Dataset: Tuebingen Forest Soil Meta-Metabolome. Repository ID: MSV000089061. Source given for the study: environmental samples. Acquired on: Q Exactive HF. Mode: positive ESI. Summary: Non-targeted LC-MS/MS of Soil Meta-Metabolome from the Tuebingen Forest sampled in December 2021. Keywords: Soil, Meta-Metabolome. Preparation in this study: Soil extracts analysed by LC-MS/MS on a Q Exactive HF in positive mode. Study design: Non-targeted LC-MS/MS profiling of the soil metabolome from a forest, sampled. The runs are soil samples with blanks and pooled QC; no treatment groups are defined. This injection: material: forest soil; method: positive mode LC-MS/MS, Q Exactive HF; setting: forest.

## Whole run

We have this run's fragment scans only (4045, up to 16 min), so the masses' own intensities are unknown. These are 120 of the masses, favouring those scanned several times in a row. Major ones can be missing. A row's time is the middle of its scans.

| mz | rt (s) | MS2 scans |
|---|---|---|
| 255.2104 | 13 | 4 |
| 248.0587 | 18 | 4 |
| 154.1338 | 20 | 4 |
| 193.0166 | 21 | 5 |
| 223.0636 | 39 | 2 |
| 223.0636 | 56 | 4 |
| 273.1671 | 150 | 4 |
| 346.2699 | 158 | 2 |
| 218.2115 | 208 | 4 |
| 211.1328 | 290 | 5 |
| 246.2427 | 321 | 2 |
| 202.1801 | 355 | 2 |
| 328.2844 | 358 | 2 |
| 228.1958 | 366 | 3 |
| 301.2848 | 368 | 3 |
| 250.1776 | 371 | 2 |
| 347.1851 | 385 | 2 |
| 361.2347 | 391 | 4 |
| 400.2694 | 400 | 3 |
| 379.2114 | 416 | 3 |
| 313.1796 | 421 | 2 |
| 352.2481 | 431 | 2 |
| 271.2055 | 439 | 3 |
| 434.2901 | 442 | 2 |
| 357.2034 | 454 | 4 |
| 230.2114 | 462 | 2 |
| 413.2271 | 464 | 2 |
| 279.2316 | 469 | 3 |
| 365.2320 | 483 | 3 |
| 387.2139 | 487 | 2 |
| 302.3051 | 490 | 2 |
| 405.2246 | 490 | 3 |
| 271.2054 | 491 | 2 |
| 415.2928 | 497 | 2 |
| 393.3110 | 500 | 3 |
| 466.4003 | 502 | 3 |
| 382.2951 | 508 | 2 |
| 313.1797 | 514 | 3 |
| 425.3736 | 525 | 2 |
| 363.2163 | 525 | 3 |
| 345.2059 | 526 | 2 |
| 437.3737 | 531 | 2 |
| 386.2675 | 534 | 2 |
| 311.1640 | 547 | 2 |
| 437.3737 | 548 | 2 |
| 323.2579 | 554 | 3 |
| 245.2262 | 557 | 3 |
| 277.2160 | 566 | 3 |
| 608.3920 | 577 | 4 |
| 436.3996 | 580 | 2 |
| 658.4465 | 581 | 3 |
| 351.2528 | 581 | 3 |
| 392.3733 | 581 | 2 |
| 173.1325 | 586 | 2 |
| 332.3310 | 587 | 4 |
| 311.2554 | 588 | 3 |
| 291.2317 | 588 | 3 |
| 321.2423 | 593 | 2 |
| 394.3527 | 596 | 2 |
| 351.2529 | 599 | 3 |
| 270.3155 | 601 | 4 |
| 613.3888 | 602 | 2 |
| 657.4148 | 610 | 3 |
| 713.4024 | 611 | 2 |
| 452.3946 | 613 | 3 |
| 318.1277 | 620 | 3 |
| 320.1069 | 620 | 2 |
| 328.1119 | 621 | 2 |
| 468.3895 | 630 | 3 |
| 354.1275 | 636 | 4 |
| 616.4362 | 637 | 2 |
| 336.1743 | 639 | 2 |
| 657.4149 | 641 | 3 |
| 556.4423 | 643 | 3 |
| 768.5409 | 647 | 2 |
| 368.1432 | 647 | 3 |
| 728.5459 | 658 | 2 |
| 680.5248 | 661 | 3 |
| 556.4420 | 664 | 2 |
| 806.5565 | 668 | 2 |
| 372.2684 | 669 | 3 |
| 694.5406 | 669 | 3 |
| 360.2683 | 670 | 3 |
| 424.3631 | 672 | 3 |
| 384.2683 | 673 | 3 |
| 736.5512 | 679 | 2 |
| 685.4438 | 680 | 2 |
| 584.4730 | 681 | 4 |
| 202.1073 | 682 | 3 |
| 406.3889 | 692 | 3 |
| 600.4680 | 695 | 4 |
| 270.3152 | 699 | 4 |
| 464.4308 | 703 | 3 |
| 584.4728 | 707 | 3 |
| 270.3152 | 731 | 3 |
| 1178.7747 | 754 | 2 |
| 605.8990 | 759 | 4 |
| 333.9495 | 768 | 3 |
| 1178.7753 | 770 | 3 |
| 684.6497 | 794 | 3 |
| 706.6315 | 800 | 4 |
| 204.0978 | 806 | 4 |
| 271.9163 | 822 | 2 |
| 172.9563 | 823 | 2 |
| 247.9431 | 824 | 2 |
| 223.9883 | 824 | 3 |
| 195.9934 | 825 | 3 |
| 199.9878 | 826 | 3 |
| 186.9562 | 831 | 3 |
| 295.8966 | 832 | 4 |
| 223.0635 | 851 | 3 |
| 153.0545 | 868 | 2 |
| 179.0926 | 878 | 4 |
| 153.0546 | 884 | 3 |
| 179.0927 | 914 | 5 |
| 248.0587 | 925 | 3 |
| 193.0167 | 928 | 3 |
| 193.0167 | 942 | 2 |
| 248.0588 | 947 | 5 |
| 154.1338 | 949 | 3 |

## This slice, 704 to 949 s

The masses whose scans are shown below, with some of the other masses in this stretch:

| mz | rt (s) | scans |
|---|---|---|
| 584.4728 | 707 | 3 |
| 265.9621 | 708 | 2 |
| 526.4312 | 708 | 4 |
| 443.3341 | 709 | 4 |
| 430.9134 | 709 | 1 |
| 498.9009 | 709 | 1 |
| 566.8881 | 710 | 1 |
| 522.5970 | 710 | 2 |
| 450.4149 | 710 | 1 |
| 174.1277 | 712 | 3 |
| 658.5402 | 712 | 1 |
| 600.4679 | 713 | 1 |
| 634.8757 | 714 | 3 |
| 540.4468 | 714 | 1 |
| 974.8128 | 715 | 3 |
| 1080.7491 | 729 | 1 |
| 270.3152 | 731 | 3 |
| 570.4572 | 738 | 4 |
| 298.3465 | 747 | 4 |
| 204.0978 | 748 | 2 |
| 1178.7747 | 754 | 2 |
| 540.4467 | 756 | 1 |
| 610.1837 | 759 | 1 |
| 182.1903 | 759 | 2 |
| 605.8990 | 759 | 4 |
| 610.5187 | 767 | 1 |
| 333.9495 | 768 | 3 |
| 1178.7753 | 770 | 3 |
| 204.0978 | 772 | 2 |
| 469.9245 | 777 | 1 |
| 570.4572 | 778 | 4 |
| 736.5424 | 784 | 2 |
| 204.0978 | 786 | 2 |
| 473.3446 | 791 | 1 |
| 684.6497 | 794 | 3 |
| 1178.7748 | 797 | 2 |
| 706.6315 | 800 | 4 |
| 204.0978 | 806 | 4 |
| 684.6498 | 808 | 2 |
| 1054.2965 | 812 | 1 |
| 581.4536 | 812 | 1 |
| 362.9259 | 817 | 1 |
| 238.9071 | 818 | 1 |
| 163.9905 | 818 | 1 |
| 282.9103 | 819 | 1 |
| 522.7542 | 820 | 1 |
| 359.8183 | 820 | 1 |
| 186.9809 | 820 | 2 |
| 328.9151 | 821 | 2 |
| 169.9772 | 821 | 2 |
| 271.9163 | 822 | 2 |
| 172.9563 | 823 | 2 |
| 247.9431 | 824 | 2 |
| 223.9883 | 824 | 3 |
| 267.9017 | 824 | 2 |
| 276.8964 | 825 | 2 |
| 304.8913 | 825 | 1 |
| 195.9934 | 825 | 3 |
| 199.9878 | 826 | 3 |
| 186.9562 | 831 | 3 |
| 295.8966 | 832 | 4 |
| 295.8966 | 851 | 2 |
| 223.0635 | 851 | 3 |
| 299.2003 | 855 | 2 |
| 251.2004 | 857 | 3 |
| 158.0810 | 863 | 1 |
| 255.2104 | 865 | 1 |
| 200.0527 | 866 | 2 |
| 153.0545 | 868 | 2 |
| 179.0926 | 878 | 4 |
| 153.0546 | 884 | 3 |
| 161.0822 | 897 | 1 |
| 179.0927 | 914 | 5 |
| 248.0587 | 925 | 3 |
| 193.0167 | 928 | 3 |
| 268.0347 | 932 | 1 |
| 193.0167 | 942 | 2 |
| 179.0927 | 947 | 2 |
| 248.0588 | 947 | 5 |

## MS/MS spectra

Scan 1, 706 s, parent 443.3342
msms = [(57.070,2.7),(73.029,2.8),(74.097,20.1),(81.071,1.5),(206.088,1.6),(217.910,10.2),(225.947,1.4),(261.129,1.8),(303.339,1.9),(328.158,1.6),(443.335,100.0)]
Composition C23H48NaO6+; not identified further. Another ion of the same compound would help confirm this.

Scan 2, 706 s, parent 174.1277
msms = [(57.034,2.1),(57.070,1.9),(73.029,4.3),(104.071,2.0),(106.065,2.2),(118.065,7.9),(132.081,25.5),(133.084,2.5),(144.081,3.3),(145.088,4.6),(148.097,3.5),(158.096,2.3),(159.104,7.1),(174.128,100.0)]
[M+H]+ of C12H15N, probably 2,2,4-Trimethyl-1,2-dihydroquinoline, CC1=CC(C)(C)Nc2ccccc21. (p = 0.84). Likely class: Quinolines and derivatives.
Chance of each structure for C12H15N [M+H]+: 2,2,4-Trimethyl-1,2-dihydroquinoline, CC1=CC(C)(C)Nc2ccccc21 (0.84); other (0.16)

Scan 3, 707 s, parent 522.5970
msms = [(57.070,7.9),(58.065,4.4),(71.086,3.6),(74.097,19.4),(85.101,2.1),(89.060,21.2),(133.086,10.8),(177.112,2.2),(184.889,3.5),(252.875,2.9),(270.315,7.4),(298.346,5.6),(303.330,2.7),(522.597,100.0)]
Composition C36H76N+; not identified further. (p = 0.98). Likely class: Organonitrogen compounds.
Chance of each structure for C36H76N [M]+: hexadecyl-dimethyl-octadecylazanium, CCCCCCCCCCCCCCCCCC[N+](C)(C)CCCCCCCCCCCCCCCC (0.07); diethyl(dihexadecyl)azanium, CCCCCCCCCCCCCCCC[N+](CC)(CC)CCCCCCCCCCCCCCCC (0.04); other (0.89)

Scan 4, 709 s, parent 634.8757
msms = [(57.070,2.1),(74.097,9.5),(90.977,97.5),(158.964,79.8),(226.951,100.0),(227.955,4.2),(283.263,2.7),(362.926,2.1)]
Reads as salt cluster ion. (p = 0.80)

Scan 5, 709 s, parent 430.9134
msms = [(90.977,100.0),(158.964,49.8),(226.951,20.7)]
Reads as salt cluster ion. (p = 0.84)

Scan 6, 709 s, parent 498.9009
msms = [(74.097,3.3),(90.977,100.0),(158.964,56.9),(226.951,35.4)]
Reads as salt cluster ion. (p = 0.96)

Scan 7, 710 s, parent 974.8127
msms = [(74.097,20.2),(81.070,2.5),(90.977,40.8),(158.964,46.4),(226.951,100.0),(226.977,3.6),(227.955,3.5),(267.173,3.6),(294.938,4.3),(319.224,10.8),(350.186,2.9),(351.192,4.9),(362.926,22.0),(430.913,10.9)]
Reads as salt cluster ion. (p = 0.88)

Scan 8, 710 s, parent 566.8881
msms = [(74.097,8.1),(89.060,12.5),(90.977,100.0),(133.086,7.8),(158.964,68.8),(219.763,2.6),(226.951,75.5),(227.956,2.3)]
Reads as salt cluster ion. (p = 0.80)

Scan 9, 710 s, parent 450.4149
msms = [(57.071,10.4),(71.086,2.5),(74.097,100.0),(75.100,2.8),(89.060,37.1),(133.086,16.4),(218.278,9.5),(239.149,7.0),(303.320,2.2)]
Tentative composition C25H56NO5+. (p = 0.66)

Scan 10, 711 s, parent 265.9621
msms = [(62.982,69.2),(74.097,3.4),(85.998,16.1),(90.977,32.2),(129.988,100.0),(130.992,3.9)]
Reads as inorganic or metal-containing ion. (p = 0.80)

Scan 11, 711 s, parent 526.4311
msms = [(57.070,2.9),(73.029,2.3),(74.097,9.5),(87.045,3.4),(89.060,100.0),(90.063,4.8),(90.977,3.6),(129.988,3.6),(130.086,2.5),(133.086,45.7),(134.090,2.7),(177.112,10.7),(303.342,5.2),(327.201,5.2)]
C27H60NO8+; most likely C27H56O8 as [M+NH4]+. No structure assigned. (p = 0.95). Likely class: Organooxygen compounds.
Chance of each structure for C27H56O8 [M+NH4]+: CCCCCCCCCCCCCOCCOCCOCCOCCOCCOCCOCCO (0.19); CCCCCCCCCCCC(C)OCCOCCOCCOCCOCCOCCOCCO (in silico) (0.10); other (0.71)

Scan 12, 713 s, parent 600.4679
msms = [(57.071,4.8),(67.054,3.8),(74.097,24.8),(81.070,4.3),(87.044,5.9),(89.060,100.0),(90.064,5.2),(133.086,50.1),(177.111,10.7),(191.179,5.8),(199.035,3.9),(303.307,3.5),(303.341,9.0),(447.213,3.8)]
Composition C30H66NO10+; not identified further. (p = 0.99) Likely class: Organooxygen compounds.

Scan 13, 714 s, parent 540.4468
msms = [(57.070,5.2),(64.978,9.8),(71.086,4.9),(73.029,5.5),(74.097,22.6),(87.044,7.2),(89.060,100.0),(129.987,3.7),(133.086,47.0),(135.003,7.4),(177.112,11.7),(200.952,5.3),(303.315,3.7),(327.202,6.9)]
Composition C28H62NO8+; not identified further. (p = 0.94)

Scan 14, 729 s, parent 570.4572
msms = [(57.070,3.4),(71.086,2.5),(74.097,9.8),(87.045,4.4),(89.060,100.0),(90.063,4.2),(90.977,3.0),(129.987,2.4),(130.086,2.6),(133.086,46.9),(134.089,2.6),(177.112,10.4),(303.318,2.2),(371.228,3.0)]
C29H64NO9+; most likely C29H60O9 as [M+NH4]+. No structure assigned. (p = 0.94).
Chance of each structure for C29H60O9 [M+NH4]+: CCCCCCCCCCCC(C)OCCOCCOCCOCCOCCOCCOCCOCCO (0.26); CCCCCCCCCCCCCOCCOCCOCCOCCOCCOCCOCCOCCO (0.14); CCCCCCCCCCC(CC)OCCOCCOCCOCCOCCOCCOCCOCCO (in silico) (0.04); CCCCCCC(CCCCCC)OCCOCCOCCOCCOCCOCCOCCOCCO (in silico) (0.03); other (0.53)

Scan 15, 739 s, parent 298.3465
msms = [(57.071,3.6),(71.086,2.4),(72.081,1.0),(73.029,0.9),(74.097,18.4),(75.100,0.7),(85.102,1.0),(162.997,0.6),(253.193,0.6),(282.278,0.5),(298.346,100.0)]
Composition C20H44N+; not identified further. (p = 1.00) Likely class: Organonitrogen compounds.

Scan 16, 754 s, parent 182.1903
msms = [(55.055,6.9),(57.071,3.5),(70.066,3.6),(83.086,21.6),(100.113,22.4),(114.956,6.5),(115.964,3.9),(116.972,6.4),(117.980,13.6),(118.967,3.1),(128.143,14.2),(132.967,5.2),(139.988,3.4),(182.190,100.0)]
Composition C12H24N+; not identified further. (p = 1.00) Likely class: Organonitrogen compounds.

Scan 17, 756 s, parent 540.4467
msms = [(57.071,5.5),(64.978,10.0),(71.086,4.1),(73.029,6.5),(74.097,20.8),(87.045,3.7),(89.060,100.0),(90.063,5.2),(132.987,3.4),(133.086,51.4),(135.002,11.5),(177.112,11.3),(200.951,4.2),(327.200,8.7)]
Composition C28H62NO8+; not identified further. (p = 0.94) Likely class: Organooxygen compounds.

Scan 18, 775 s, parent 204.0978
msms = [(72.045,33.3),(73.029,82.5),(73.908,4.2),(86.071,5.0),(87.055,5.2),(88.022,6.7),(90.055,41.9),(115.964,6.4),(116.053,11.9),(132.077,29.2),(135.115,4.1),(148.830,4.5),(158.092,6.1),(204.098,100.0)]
Tentative composition C7H14N3O4+. (p = 0.82)

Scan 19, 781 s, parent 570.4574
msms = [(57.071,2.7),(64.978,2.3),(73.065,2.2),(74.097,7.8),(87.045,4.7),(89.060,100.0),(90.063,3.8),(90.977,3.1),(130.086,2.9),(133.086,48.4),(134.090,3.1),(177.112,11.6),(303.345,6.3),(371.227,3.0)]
C29H64NO9+; most likely C29H60O9 as [M+NH4]+. No structure assigned. (p = 0.94). Likely class: Organooxygen compounds.
Chance of each structure for C29H60O9 [M+NH4]+: CCCCCCCCCCCC(C)OCCOCCOCCOCCOCCOCCOCCOCCO (0.26); CCCCCCCCCCCCCOCCOCCOCCOCCOCCOCCOCCOCCO (0.14); CCCCCCCCCCC(CC)OCCOCCOCCOCCOCCOCCOCCOCCO (in silico) (0.04); CCCCCCC(CCCCCC)OCCOCCOCCOCCOCCOCCOCCOCCO (in silico) (0.03); other (0.53)

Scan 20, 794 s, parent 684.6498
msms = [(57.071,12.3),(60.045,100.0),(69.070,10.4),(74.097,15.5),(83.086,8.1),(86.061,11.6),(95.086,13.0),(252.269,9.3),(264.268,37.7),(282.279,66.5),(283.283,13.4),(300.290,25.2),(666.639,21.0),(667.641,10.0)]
C42H86NO5+; most likely C42H85NO5 as [M+H]+. No structure assigned. (p = 0.99)

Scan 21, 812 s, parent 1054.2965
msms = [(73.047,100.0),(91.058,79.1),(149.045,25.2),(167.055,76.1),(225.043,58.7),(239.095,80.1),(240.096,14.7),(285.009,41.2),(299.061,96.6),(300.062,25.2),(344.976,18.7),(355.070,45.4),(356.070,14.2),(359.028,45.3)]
Reads as siloxane background ion. (p = 0.95)

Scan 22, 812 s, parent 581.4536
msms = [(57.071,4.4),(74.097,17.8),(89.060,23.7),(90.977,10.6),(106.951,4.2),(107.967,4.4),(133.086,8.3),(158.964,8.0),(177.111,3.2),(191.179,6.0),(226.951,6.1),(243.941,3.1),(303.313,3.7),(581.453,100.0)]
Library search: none. Formula: undetermined. Low-mass fragments fit 89.060 C4H9O2+.

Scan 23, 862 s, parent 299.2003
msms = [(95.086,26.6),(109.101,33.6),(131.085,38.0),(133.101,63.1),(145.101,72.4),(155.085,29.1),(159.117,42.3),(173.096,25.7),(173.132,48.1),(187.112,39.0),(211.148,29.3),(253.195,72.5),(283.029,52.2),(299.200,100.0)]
Composition C20H27O2+; not identified further. (p = 1.00).
Chance of each structure: CC(C)c1ccc2c(c1)CC(=O)C1C(C)(C=O)CCCC21C as [M+H]+ (0.07); CC(C)(O)c1ccc2c(c1)CCC1C(C)(C(=O)O)CCCC21C as [M+H-H2O]+ (0.05); CC(C)c1ccc2c(c1)C(O)CC1C(C)(C(=O)O)CCCC21C as [M+H-H2O]+ (0.04); other (0.84)

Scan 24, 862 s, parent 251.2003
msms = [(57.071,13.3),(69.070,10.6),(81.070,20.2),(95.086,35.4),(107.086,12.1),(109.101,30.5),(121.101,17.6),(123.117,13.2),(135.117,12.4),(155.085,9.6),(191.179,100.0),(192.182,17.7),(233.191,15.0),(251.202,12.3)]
C16H27O2+; most likely C16H26O2 as [M+H]+. No structure assigned. (p = 0.97).
Chance of each structure for C16H26O2 [M+H]+: Sclareolide, CC1(C)CCCC2(C)C1CCC1(C)OC(=O)CC12 (0.38); CC1CCC2C(C)(C)CCCC23CC(=O)OC13C (0.04); CC1CC2C(C)(C)CCCC2(C)C2CC(=O)OC12 (0.04); CC1CCCC2(C)C1CCC(C)C21CCC(=O)O1 (0.03); other (0.51)

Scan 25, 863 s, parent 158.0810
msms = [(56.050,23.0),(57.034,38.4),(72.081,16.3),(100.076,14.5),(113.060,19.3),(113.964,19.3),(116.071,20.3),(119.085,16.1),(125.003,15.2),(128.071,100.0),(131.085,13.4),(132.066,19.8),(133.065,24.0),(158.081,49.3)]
Composition C7H12NO3+; not identified further. (p = 0.97)

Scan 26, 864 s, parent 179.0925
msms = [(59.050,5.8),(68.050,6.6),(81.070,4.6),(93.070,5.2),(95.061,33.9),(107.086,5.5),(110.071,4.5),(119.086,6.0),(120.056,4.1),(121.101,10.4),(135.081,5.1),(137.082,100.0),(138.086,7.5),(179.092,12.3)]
Composition C8H11N4O+; not identified further. (p = 1.00)

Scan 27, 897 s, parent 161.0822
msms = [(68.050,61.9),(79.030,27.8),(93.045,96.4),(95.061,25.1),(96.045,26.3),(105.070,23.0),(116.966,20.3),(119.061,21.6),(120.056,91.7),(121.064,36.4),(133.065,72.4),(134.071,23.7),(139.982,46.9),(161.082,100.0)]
Composition C8H9N4+; not identified further. (p = 0.96)

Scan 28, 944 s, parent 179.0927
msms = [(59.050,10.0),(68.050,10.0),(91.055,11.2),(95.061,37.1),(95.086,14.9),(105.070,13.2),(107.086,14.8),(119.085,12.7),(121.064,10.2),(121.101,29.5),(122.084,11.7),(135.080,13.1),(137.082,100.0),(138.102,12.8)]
Tentative composition C8H11N4O+. (p = 0.60)

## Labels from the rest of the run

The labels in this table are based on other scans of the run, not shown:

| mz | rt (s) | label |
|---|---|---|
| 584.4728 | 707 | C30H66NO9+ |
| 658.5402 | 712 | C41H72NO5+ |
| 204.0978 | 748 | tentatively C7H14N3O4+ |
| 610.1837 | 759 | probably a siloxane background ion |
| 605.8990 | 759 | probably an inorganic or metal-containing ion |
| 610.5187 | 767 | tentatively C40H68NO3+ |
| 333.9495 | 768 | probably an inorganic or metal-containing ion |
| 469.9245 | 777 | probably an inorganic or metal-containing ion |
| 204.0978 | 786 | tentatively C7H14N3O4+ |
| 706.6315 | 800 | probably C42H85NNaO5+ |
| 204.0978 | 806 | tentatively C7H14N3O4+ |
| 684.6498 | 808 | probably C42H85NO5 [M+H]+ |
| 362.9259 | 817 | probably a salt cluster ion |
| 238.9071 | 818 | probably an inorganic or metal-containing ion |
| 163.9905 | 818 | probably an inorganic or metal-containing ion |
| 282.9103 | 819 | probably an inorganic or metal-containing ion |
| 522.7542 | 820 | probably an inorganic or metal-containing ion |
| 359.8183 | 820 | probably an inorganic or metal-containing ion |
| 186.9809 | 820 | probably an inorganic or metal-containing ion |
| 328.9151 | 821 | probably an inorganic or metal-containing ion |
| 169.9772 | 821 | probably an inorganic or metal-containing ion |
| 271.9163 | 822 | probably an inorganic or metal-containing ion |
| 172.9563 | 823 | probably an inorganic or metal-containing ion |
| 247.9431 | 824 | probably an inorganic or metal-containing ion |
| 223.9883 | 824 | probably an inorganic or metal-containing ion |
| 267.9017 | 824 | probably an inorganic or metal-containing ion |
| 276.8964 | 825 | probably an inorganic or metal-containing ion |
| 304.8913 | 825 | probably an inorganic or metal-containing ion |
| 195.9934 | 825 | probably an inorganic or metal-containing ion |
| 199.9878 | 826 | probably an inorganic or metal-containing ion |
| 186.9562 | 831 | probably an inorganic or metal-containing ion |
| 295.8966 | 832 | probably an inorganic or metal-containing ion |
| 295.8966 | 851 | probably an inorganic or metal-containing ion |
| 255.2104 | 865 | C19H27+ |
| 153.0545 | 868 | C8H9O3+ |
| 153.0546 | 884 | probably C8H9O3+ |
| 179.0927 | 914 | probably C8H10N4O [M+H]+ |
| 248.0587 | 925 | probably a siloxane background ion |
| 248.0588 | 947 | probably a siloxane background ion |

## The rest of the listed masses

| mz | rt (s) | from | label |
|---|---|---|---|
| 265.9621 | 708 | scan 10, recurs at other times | probably an inorganic or metal-containing ion (perhaps background, or a peak's tail) |
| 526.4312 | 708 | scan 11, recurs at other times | probably C27H56O8 [M+NH4]+ (perhaps background, or a peak's tail) |
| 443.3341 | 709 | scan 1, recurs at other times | probably C23H48NaO6+ (perhaps background, or a peak's tail) |
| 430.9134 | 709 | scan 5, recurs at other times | probably a salt cluster ion (perhaps background, or a peak's tail) |
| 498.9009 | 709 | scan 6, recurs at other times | probably a salt cluster ion (perhaps background, or a peak's tail) |
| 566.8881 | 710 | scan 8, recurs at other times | probably a salt cluster ion (perhaps background, or a peak's tail) |
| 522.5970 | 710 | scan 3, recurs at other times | C36H76N+ (perhaps background, or a peak's tail) |
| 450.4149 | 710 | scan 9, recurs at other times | tentatively C25H56NO5+ (perhaps background, or a peak's tail) |
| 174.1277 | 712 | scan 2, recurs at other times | likely 2,2,4-Trimethyl-1,2-dihydroquinoline, C12H15N [M+H]+, usually a lab contaminant (perhaps background, or a peak's tail) |
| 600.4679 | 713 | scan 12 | C30H66NO10+ |
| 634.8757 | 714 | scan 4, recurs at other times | probably a salt cluster ion (perhaps background, or a peak's tail) |
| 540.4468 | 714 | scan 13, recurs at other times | C28H62NO8+ (perhaps background, or a peak's tail) |
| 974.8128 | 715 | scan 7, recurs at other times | probably a salt cluster ion (perhaps background, or a peak's tail) |
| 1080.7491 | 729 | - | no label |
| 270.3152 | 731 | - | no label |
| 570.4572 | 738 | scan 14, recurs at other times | probably C29H60O9 [M+NH4]+ (perhaps background, or a peak's tail) |
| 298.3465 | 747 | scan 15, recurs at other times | C20H44N+ (perhaps background, or a peak's tail) |
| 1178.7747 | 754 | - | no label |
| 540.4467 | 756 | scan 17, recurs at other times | C28H62NO8+ (perhaps background, or a peak's tail) |
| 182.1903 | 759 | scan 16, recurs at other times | C12H24N+ (perhaps background, or a peak's tail) |
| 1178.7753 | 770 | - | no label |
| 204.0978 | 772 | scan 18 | tentatively C7H14N3O4+ |
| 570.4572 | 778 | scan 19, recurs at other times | probably C29H60O9 [M+NH4]+ (perhaps background, or a peak's tail) |
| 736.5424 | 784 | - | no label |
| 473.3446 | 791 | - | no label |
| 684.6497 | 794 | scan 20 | probably C42H85NO5 [M+H]+ |
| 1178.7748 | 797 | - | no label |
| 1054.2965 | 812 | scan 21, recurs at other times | probably a siloxane background ion (perhaps background, or a peak's tail) |
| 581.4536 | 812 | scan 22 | no label |
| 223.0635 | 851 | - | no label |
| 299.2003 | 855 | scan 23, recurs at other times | C20H27O2+ (perhaps background, or a peak's tail) |
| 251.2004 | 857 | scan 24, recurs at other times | probably C16H26O2 [M+H]+ (perhaps background, or a peak's tail) |
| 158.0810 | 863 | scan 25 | C7H12NO3+ |
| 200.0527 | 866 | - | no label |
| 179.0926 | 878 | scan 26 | C8H11N4O+ |
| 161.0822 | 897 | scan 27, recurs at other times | C8H9N4+ (perhaps background, or a peak's tail) |
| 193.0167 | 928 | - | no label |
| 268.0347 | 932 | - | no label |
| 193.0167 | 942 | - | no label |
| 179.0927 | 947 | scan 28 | tentatively C8H11N4O+ |